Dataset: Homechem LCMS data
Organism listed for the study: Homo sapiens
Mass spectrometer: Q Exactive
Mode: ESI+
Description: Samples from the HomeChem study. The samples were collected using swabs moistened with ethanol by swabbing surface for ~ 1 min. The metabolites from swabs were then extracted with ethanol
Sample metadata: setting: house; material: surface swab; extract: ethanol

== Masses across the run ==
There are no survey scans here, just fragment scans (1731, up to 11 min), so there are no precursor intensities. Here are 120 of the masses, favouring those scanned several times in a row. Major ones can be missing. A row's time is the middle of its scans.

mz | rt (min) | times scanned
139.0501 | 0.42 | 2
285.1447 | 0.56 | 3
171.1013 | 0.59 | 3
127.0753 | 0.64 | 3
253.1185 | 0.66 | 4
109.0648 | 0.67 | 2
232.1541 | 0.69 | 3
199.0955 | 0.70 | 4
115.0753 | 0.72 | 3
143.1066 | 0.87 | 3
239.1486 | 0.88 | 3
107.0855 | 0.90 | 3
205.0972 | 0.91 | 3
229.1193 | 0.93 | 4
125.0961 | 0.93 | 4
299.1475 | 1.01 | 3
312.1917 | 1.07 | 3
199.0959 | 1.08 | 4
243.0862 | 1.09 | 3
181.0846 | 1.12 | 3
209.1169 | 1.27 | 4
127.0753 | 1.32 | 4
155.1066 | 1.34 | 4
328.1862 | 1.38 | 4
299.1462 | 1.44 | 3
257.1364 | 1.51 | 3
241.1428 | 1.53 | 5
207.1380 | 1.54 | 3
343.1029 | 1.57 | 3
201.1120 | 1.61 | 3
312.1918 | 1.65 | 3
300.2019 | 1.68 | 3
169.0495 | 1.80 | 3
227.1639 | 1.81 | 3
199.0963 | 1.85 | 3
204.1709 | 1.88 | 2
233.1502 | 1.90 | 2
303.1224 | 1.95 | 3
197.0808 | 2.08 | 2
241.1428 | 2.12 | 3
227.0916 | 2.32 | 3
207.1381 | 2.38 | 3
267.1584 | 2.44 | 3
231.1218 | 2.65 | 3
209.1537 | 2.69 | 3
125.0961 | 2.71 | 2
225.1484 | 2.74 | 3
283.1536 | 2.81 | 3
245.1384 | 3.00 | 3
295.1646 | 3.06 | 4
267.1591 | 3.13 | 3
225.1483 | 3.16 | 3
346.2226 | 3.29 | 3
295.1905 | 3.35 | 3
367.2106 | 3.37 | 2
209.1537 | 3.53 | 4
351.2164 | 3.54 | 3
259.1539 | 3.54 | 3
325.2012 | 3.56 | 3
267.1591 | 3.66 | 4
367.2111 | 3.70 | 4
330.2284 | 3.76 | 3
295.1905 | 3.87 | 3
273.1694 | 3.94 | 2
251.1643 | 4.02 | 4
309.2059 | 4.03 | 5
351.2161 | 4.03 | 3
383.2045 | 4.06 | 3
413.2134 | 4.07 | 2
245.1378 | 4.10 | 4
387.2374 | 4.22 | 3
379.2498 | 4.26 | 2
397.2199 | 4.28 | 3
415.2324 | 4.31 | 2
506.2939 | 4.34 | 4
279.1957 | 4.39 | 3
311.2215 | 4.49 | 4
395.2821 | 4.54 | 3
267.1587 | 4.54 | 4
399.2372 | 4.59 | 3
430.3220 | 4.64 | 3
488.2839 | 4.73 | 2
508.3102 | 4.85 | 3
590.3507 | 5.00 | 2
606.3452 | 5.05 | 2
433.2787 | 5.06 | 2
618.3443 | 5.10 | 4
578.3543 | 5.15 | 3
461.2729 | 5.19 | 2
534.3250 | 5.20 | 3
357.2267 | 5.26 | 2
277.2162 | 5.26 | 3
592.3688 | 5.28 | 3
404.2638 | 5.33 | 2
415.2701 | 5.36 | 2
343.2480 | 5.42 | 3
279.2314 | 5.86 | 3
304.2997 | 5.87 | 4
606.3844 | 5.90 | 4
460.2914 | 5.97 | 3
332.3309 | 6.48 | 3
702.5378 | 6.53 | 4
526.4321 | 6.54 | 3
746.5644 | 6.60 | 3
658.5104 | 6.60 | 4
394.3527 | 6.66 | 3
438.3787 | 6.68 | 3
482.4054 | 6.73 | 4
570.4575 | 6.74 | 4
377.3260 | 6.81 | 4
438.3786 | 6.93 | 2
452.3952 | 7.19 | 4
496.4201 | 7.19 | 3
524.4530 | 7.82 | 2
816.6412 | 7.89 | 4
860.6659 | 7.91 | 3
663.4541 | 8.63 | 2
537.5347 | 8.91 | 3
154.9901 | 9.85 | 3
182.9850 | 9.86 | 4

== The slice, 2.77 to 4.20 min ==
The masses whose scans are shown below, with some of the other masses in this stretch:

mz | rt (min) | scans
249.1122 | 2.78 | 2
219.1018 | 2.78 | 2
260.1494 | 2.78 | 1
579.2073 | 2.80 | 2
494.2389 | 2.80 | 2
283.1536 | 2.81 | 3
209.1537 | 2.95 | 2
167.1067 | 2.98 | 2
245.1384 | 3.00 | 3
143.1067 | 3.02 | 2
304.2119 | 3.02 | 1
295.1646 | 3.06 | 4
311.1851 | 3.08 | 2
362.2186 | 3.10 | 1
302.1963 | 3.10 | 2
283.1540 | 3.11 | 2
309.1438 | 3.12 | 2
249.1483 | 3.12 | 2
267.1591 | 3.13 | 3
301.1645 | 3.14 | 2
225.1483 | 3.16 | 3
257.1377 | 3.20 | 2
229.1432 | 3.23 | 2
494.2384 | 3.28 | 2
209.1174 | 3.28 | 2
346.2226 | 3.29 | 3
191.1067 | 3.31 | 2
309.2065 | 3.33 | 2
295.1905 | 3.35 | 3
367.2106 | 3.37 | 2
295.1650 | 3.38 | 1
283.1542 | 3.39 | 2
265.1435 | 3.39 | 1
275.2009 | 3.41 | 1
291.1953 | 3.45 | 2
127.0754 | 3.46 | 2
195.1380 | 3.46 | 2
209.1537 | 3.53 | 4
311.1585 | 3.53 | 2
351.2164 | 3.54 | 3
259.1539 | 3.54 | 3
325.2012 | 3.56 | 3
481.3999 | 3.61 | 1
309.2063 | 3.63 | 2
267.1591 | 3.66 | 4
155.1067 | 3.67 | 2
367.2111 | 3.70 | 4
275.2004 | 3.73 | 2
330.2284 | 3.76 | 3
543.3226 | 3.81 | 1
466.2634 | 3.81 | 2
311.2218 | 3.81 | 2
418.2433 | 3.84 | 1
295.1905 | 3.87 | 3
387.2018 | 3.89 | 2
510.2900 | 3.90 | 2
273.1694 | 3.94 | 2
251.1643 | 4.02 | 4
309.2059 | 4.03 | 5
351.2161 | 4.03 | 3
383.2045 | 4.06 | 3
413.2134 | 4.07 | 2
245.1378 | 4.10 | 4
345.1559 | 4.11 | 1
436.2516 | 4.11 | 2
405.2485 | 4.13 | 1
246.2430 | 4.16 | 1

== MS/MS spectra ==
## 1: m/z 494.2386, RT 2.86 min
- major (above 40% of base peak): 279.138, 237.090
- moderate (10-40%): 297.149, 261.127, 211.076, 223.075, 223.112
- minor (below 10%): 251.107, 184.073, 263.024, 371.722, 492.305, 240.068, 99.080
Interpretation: Composition C25H36NO9+; not identified further.
Assigned peaks:
211.076 C14H11O2+
223.075 C15H11O2+
223.112 C16H15O+
237.090 C16H13O2+
251.107 C17H15O2+
261.127 C19H17O+
297.149 C19H21O3+

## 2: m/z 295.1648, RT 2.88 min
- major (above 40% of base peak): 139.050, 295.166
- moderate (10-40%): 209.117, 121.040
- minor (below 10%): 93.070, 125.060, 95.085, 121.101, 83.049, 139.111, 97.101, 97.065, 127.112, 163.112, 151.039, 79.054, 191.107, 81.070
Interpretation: Formula candidates: C15H23N2O4+, score 0.71. The first would be C15H22N2O4 as [M+H]+. If C15H23N2O4+: peaks explained: 209.117 C12H17O3+, 139.111 C9H15O+, 139.050 C6H7N2O2+, 125.060 C7H9O2+, 121.101 C9H13+, 121.040 C6H5N2O+, 97.101 C7H13+, 97.065 C6H9O+, 95.085 C7H11+, 93.070 C7H9+, 83.049 C5H7O+.

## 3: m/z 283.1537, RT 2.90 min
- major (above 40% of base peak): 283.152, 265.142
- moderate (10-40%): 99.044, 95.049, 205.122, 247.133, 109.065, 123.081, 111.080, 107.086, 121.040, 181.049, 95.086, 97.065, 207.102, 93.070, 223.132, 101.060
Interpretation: Composition C15H23O5+; not identified further.
Candidates for C15H22O5 [M+H]+, with the chance of each:
artemisinin, CC1CCC2C(C)C(=O)OC3OC4(C)CCC1C32OO4 0.46
CCC1C(=O)OC2OC3(C)CCC4CCCC1C42OO3 0.10
CC1CCC2CC(=O)OC3(C)OC4(C)CCC1C23OO4 0.06
CC1CCC23OOC(C)(O2)C2OC3(C1)C(C)C(=O)C2C 0.03
3,4-dimethyl-5-carboxyethyl-2-furanhexanoic acid, Cc1c(CCCCCC(=O)O)oc(CCC(=O)O)c1C 0.03
not listed 0.32
Assigned peaks:
93.070 C7H9+
95.049 C6H7O+
95.086 C7H11+
97.065 C6H9O+
99.044 C5H7O2+
101.060 C5H9O2+
107.086 C8H11+
109.065 C7H9O+
111.080 C7H11O+
123.081 C8H11O+
181.049 C9H9O4+
205.122 C13H17O2+ (loss of C2H6O3)
207.102 C12H15O3+ (loss of C3H8O2)
223.132 C13H19O3+ (loss of C2H4O2)
247.133 C15H19O3+ (loss of 2 H2O)
283.152 C15H23O5+ precursor

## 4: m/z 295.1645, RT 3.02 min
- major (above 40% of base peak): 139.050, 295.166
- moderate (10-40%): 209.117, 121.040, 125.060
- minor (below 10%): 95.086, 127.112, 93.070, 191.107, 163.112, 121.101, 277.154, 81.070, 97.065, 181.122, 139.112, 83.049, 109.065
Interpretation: Best ion formula, uncertain: C15H23N2O4+. A better scan would help confirm this.
Assigned peaks:
81.070 C6H9+
93.070 C7H9+
95.086 C7H11+
121.040 C6H5N2O+
121.101 C9H13+
125.060 C7H9O2+
127.112 C8H15O+
139.050 C6H7N2O2+
163.112 C11H15O+
191.107 C12H15O2+
209.117 C12H17O3+ (loss of C3H6N2O)
277.154 C15H21N2O3+ (loss of H2O)
295.166 C15H23N2O4+ precursor

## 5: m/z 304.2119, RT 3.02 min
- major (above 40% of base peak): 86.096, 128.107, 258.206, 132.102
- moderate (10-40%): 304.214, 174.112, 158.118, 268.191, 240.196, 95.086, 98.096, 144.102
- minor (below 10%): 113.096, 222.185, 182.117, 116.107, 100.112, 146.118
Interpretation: C15H30NO5+; most likely C15H29NO5 as [M+H]+. No structure assigned. Likely class: Carboxylic acids and derivatives.
Assigned peaks:
86.096 C5H12N+
95.086 C7H11+
98.096 C6H12N+
100.112 C6H14N+
113.096 C7H13O+
116.107 C6H14NO+
128.107 C7H14NO+
132.102 C6H14NO2+
144.102 C7H14NO2+
146.118 C7H16NO2+
158.118 C8H16NO2+
174.112 C8H16NO3+
222.185 C14H24NO+
240.196 C14H26NO2+ (loss of CH2O2 + H2O)
258.206 C14H28NO3+ (loss of CH2O2)
268.191 C15H26NO3+ (loss of 2 H2O)
304.214 C15H30NO5+ precursor

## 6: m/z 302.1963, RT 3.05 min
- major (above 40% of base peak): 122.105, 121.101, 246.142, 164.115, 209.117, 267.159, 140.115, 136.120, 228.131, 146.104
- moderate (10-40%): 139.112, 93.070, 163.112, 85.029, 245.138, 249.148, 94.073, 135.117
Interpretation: Best ion formula, uncertain: C15H28NO5+.
Assigned peaks:
85.029 C4H5O2+
93.070 C7H9+
121.101 C9H13+
135.117 C10H15+
139.112 C9H15O+
163.112 C11H15O+
209.117 C12H17O3+
245.138 C12H21O5+ (loss of C3H7N)
249.148 C15H21O3+ (loss of 2 H2O + NH3)
267.159 C15H23O4+ (loss of H2O + NH3)

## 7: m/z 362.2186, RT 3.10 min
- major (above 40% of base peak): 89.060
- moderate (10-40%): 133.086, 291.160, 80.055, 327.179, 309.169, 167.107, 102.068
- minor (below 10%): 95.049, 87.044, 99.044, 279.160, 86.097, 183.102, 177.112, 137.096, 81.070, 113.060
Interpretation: Small ions: 133.086 C6H13O3+, 99.044 C5H7O2+, 95.049 C6H7O+, 89.060 C4H9O2+, 87.044 C4H7O2+, 86.097 C5H12N+. Often a marker: 133.086 (polyethylene glycol unit), 89.060 (polyethylene glycol unit); isomers are possible. Formula candidates: C17H32NO7+, score 0.27.

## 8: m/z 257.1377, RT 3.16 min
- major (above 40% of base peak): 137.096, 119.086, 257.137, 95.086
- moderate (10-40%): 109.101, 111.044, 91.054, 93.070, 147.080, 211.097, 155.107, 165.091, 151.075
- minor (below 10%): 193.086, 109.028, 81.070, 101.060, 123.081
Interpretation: Best ion formula, uncertain: C13H21O5+. A better scan would help confirm this.
Assigned peaks:
81.070 C6H9+
91.054 C7H7+
93.070 C7H9+
95.086 C7H11+
101.060 C5H9O2+
109.028 C6H5O2+
109.101 C8H13+
111.044 C6H7O2+
119.086 C9H11+
123.081 C8H11O+
137.096 C9H13O+
147.080 C10H11O+
151.075 C9H11O2+
155.107 C9H15O2+
165.091 C10H13O2+ (loss of C3H8O3)
193.086 C11H13O3+
211.097 C11H15O4+ (loss of C2H6O)
257.137 C13H21O5+ precursor

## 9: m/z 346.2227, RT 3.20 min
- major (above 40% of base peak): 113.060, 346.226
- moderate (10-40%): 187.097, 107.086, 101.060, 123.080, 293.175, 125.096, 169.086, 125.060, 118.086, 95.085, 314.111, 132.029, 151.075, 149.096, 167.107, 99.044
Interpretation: Formula candidates: C17H32NO6+, score 0.90. If C17H32NO6+: peaks explained: 293.175 C17H25O4+, 187.097 C9H15O4+, 169.086 C9H13O3+, 167.107 C10H15O2+, 151.075 C9H11O2+, 149.096 C10H13O+, 125.060 C7H9O2+, 123.080 C8H11O+, 113.060 C6H9O2+, 107.086 C8H11+, 101.060 C5H9O2+, 99.044 C5H7O2+, 95.085 C7H11+.

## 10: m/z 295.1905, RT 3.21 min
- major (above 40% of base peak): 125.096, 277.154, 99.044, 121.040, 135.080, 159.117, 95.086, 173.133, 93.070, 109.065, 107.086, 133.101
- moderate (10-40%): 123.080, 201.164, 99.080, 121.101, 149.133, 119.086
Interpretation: C17H27O4+; most likely C17H26O4 as [M+H]+. No structure assigned.
Assigned peaks:
93.070 C7H9+
95.086 C7H11+
99.044 C5H7O2+
99.080 C6H11O+
107.086 C8H11+
109.065 C7H9O+
119.086 C9H11+
121.101 C9H13+
123.080 C8H11O+
133.101 C10H13+
149.133 C11H17+
159.117 C12H15+
173.133 C13H17+
201.164 C15H21+ (loss of C2H6O4)

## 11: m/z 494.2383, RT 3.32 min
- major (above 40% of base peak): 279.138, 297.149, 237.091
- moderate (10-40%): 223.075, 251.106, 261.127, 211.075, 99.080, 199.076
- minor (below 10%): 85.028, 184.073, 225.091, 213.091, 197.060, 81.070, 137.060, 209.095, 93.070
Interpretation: C25H36NO9+; most likely C25H32O9 as [M+NH4]+. No structure assigned.
Assigned peaks:
81.070 C6H9+
85.028 C4H5O2+
99.080 C6H11O+
137.060 C8H9O2+
197.060 C13H9O2+
199.076 C13H11O2+
211.075 C14H11O2+
213.091 C14H13O2+
223.075 C15H11O2+
225.091 C15H13O2+
237.091 C16H13O2+
251.106 C17H15O2+
261.127 C19H17O+
297.149 C19H21O3+

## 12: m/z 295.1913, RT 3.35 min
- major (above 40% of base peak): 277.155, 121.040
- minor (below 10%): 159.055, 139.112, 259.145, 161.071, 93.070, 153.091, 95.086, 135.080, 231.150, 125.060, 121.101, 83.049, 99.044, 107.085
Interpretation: Best ion formula, uncertain: C17H27O4+. A better scan would help confirm this. Much of the strong signal is not assigned to this ion.

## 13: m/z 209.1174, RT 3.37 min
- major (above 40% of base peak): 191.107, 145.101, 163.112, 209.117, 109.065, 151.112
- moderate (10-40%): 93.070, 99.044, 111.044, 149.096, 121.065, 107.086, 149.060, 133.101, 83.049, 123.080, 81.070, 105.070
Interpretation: Composition C12H17O3+; not identified further.
Assigned peaks:
81.070 C6H9+
83.049 C5H7O+
93.070 C7H9+
99.044 C5H7O2+
105.070 C8H9+
107.086 C8H11+
109.065 C7H9O+
111.044 C6H7O2+ (loss of C6H10O)
121.065 C8H9O+ (loss of C4H8O2)
123.080 C8H11O+ (loss of C4H6O2)
133.101 C10H13+ (loss of C2H4O3)
145.101 C11H13+ (loss of CH2O2 + H2O)
149.060 C9H9O2+ (loss of C3H8O)
149.096 C10H13O+ (loss of C2H4O2)
151.112 C10H15O+ (loss of C2H2O2)
163.112 C11H15O+ (loss of CH2O2)
191.107 C12H15O2+ (loss of H2O)
209.117 C12H17O3+ precursor

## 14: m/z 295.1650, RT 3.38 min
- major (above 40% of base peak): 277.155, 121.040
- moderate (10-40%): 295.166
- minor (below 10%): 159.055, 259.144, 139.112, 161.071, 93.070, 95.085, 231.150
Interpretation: C15H23N2O4+; most likely C15H22N2O4 as [M+H]+. No structure assigned. A better scan would help confirm this.
Assigned peaks:
121.040 C6H5N2O+
139.112 C9H15O+
159.055 C9H7N2O+
259.144 C15H19N2O2+ (loss of 2 H2O)
277.155 C15H21N2O3+ (loss of H2O)
295.166 C15H23N2O4+ precursor

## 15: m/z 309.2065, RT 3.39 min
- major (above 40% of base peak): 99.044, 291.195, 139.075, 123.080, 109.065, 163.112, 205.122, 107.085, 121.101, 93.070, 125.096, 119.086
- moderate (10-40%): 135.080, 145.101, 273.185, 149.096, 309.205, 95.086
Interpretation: Composition C18H29O4+; not identified further.
Assigned peaks:
93.070 C7H9+
95.086 C7H11+
99.044 C5H7O2+
107.085 C8H11+
109.065 C7H9O+
119.086 C9H11+
121.101 C9H13+
123.080 C8H11O+
139.075 C8H11O2+
145.101 C11H13+
149.096 C10H13O+
163.112 C11H15O+
205.122 C13H17O2+
273.185 C18H25O2+ (loss of 2 H2O)
291.195 C18H27O3+ (loss of H2O)
309.205 C18H29O4+ precursor

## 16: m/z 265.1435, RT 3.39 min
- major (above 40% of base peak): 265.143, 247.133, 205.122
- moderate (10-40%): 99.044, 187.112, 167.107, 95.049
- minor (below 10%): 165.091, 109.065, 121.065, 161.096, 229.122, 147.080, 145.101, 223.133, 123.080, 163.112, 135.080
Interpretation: Composition C15H21O4+; not identified further.
Assigned peaks:
95.049 C6H7O+
99.044 C5H7O2+
109.065 C7H9O+
121.065 C8H9O+
123.080 C8H11O+
145.101 C11H13+
147.080 C10H11O+
161.096 C11H13O+
163.112 C11H15O+
165.091 C10H13O2+
167.107 C10H15O2+ (loss of C5H6O2)
187.112 C13H15O+ (loss of C2H6O3)
205.122 C13H17O2+ (loss of C2H4O2)
223.133 C13H19O3+ (loss of C2H2O)
229.122 C15H17O2+ (loss of 2 H2O)
247.133 C15H19O3+ (loss of H2O)
265.143 C15H21O4+ precursor

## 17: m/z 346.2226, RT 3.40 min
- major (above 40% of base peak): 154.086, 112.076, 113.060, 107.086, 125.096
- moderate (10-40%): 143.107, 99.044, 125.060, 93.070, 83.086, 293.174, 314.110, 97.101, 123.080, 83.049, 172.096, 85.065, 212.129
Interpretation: Best ion formula, uncertain: C17H32NO6+.
Assigned peaks:
83.049 C5H7O+
83.086 C6H11+
85.065 C5H9O+
93.070 C7H9+
97.101 C7H13+
99.044 C5H7O2+
107.086 C8H11+
113.060 C6H9O2+
123.080 C8H11O+
125.060 C7H9O2+
143.107 C8H15O2+
154.086 C8H12NO2+
172.096 C8H14NO3+
212.129 C11H18NO3+
293.174 C17H25O4+ (loss of 2 H2O + NH3)

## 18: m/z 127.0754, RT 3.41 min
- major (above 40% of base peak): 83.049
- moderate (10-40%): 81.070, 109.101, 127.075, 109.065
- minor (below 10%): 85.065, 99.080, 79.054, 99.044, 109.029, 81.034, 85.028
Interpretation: Composition C7H11O2+; not identified further.
Assigned peaks:
79.054 C6H7+ (loss of CH4O2)
81.070 C6H9+ (loss of CH2O2)
83.049 C5H7O+ (loss of C2H4O)
85.065 C5H9O+ (loss of C2H2O)
99.044 C5H7O2+ (loss of C2H4)
99.080 C6H11O+ (loss of CO)
109.065 C7H9O+ (loss of H2O)
127.075 C7H11O2+ precursor

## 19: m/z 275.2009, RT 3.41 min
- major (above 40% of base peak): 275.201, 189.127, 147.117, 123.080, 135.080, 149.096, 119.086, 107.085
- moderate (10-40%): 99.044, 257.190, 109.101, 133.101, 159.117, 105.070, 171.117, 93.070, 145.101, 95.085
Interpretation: Composition C18H27O2+; not identified further.
Assigned peaks:
93.070 C7H9+
95.085 C7H11+
99.044 C5H7O2+
105.070 C8H9+
107.085 C8H11+
109.101 C8H13+
119.086 C9H11+
123.080 C8H11O+
133.101 C10H13+
145.101 C11H13+
147.117 C11H15+
149.096 C10H13O+
159.117 C12H15+
171.117 C13H15+
189.127 C13H17O+ (loss of C5H10O)
257.190 C18H25O+ (loss of H2O)
275.201 C18H27O2+ precursor

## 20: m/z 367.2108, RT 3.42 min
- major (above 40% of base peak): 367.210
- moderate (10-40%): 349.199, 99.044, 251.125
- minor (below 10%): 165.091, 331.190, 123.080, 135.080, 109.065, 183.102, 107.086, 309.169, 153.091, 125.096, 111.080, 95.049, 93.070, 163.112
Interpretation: Best ion formula, uncertain: C18H32NaO6+.
Assigned peaks:
93.070 C7H9+
95.049 C6H7O+
99.044 C5H7O2+
107.086 C8H11+
109.065 C7H9O+
111.080 C7H11O+
123.080 C8H11O+
153.091 C9H13O2+
163.112 C11H15O+
165.091 C10H13O2+
183.102 C10H15O3+
251.125 C12H20NaO4+
349.199 C18H30NaO5+ (loss of H2O)
367.210 C18H32NaO6+ precursor

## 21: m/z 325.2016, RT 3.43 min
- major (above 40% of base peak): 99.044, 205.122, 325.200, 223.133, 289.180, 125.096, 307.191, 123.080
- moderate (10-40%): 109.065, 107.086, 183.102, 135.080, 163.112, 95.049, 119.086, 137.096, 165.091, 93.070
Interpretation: Best ion formula, uncertain: C18H29O5+.
Assigned peaks:
93.070 C7H9+
95.049 C6H7O+
99.044 C5H7O2+
107.086 C8H11+
109.065 C7H9O+
119.086 C9H11+
123.080 C8H11O+
137.096 C9H13O+
163.112 C11H15O+
165.091 C10H13O2+
183.102 C10H15O3+
205.122 C13H17O2+
223.133 C13H19O3+
289.180 C18H25O3+ (loss of 2 H2O)
307.191 C18H27O4+ (loss of H2O)
325.200 C18H29O5+ precursor

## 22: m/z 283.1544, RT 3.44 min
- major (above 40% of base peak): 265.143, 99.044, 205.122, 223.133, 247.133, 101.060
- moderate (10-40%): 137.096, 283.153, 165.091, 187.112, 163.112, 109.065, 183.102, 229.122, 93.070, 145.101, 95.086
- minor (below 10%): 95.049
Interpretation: Composition C15H23O5+; not identified further.
Assigned peaks:
93.070 C7H9+
95.049 C6H7O+
95.086 C7H11+
99.044 C5H7O2+
101.060 C5H9O2+
109.065 C7H9O+
137.096 C9H13O+
145.101 C11H13+
163.112 C11H15O+
165.091 C10H13O2+
183.102 C10H15O3+
187.112 C13H15O+
205.122 C13H17O2+ (loss of C2H6O3)
223.133 C13H19O3+ (loss of C2H4O2)
229.122 C15H17O2+ (loss of 3 H2O)
247.133 C15H19O3+ (loss of 2 H2O)
265.143 C15H21O4+ (loss of H2O)
283.153 C15H23O5+ precursor

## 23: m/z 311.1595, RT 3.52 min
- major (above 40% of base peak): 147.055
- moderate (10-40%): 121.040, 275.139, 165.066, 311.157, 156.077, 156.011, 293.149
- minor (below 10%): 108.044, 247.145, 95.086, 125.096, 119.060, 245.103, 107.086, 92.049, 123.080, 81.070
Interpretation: Best ion formula, uncertain: C15H23N2O5+. The call may need more than this one scan.
Assigned peaks:
95.086 C7H11+
108.044 C6H6NO+
121.040 C6H5N2O+
147.055 C8H7N2O+
165.066 C8H9N2O2+
247.145 C14H19N2O2+ (loss of CH2O2 + H2O)
275.139 C15H19N2O3+ (loss of 2 H2O)
293.149 C15H21N2O4+ (loss of H2O)
311.157 C15H23N2O5+ precursor

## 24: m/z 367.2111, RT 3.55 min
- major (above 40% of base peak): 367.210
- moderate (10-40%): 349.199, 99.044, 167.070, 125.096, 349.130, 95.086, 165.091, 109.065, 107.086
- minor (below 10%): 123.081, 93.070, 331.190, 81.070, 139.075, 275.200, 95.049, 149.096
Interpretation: Composition C20H31O6+; not identified further. A better scan would help confirm this.
Assigned peaks:
81.070 C6H9+
93.070 C7H9+
95.049 C6H7O+
95.086 C7H11+
99.044 C5H7O2+
107.086 C8H11+
109.065 C7H9O+
123.081 C8H11O+
139.075 C8H11O2+
149.096 C10H13O+
165.091 C10H13O2+
167.070 C9H11O3+
275.200 C18H27O2+ (loss of C2H4O4)
331.190 C20H27O4+ (loss of 2 H2O)
367.210 C20H31O6+ precursor

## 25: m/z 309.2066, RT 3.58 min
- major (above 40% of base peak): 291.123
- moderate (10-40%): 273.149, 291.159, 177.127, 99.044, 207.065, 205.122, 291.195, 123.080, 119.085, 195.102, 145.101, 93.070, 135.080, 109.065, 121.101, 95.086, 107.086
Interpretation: Best ion formula, uncertain: C18H29O4+.
Assigned peaks:
93.070 C7H9+
95.086 C7H11+
99.044 C5H7O2+
107.086 C8H11+
109.065 C7H9O+
119.085 C9H11+
121.101 C9H13+
123.080 C8H11O+
145.101 C11H13+
177.127 C12H17O+
195.102 C11H15O3+
205.122 C13H17O2+
291.195 C18H27O3+ (loss of H2O)

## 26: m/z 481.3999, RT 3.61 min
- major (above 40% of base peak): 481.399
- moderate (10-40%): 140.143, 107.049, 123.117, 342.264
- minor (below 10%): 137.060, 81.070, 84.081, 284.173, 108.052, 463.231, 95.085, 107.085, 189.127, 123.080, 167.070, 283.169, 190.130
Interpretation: C28H53N2O4+; most likely C28H52N2O4 as [M+H]+. No structure assigned. Likely class: Fatty Acyls.
Candidates for C28H52N2O4 [M+H]+, with the chance of each:
Bis(2,2,6,6-tetramethyl-4-piperidyl)sebacate, CC1(C)CC(OC(=O)CCCCCCCCC(=O)OC2CC(C)(C)NC(C)(C)C2)CC(C)(C)N1 0.16
CC1(C)CC(OC(=O)C(CCCCCCCC(=O)O)C2CC(C)(C)NC(C)(C)C2)CC(C)(C)N1 0.04
bis(2,2,4,6-tetramethylpiperidin-4-yl) decanedioate, CC1CC(C)(OC(=O)CCCCCCCCC(=O)OC2(C)CC(C)NC(C)(C)C2)CC(C)(C)N1 0.03
bis(2,2,6,6-tetramethylpiperidin-3-yl) decanedioate, CC1(C)CCC(OC(=O)CCCCCCCCC(=O)OC2CCC(C)(C)NC2(C)C)C(C)(C)N1 0.03
not listed 0.74
Assigned peaks:
81.070 C6H9+
84.081 C5H10N+
95.085 C7H11+
107.049 C7H7O+
107.085 C8H11+
123.080 C8H11O+
123.117 C9H15+
137.060 C8H9O2+
140.143 C9H18N+
167.070 C9H11O3+
189.127 C13H17O+
284.173 C14H24N2O4+•
342.264 C19H36NO4+
481.399 C28H53N2O4+ precursor

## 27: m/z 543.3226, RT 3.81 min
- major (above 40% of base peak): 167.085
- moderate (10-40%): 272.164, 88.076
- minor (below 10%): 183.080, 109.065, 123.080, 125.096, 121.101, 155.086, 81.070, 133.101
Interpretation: Best ion formula, uncertain: C34H43N2O4+. Likely class: Benzene and substituted derivatives.
Assigned peaks:
88.076 C4H10NO+
167.085 C13H11+
183.080 C13H11O+
272.164 C17H22NO2+

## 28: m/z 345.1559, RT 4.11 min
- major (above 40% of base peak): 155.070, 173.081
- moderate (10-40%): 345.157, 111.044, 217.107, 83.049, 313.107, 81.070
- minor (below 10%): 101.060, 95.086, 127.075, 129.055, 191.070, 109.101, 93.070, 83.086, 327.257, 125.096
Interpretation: Composition C16H25O8+; not identified further.
Assigned peaks:
81.070 C6H9+
83.049 C5H7O+
83.086 C6H11+
93.070 C7H9+
95.086 C7H11+
101.060 C5H9O2+
109.101 C8H13+
111.044 C6H7O2+
127.075 C7H11O2+
129.055 C6H9O3+
155.070 C8H11O3+
173.081 C8H13O4+
217.107 C10H17O5+
345.157 C16H25O8+ precursor

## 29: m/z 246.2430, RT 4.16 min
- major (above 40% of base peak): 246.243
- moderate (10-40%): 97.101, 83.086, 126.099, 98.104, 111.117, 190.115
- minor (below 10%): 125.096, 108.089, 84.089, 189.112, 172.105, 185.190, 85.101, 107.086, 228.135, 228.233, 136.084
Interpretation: Composition C14H32NO2+; not identified further.
Assigned peaks:
83.086 C6H11+
85.101 C6H13+
97.101 C7H13+
107.086 C8H11+
111.117 C8H15+
185.190 C12H25O+ (loss of C2H7NO)
228.233 C14H30NO+ (loss of H2O)
246.243 C14H32NO2+ precursor

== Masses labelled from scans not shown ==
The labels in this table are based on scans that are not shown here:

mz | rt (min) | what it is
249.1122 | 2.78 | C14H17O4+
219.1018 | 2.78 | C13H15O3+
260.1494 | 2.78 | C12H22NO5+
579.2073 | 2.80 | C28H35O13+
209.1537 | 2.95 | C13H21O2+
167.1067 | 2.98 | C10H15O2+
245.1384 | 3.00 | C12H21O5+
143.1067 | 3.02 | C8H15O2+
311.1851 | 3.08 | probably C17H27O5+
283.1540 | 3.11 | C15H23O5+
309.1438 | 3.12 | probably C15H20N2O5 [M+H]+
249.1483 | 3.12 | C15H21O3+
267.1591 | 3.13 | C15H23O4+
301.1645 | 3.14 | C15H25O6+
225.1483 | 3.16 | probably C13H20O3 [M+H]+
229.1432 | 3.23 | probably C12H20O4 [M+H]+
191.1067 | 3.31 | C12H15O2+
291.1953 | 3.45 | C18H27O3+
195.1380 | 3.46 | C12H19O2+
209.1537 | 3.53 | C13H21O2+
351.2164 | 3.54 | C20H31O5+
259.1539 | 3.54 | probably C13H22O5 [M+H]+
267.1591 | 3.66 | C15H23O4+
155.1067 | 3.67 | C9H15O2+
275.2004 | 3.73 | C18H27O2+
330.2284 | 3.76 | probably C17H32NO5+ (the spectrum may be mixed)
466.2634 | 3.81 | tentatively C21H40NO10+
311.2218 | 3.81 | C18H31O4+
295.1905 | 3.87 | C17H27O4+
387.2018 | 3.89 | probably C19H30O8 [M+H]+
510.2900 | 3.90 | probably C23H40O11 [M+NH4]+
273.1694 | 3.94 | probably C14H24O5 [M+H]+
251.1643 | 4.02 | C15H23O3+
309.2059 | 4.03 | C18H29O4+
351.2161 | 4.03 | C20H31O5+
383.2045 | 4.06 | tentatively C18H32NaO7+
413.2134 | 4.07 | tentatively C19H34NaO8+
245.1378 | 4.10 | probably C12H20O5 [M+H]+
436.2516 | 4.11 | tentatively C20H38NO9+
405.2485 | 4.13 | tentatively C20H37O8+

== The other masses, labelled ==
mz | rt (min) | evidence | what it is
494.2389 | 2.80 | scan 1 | C25H36NO9+
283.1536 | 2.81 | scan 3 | C15H23O5+
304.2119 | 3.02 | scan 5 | probably C15H29NO5 [M+H]+
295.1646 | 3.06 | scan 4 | tentatively C15H23N2O4+
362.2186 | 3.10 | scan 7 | no label
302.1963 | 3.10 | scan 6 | tentatively C15H28NO5+
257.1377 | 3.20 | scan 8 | tentatively C13H21O5+
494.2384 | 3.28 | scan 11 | probably C25H32O9 [M+NH4]+
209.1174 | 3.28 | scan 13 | C12H17O3+
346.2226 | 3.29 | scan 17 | tentatively C17H32NO6+
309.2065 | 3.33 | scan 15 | C18H29O4+
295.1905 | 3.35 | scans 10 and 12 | probably C17H26O4 [M+H]+
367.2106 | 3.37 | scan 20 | tentatively C18H32NaO6+
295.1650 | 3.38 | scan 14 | probably C15H22N2O4 [M+H]+
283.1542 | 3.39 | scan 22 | C15H23O5+
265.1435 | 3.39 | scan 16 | C15H21O4+
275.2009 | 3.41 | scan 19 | C18H27O2+
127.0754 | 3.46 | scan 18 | C7H11O2+
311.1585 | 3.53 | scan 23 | tentatively C15H23N2O5+
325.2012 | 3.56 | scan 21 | tentatively C18H29O5+
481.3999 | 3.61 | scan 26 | probably C28H52N2O4 [M+H]+
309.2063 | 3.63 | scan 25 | tentatively C18H29O4+
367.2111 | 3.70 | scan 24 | probably C20H31O6+
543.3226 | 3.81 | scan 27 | tentatively C34H43N2O4+
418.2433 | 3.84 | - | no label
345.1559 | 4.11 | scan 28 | C16H25O8+
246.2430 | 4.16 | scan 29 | C14H32NO2+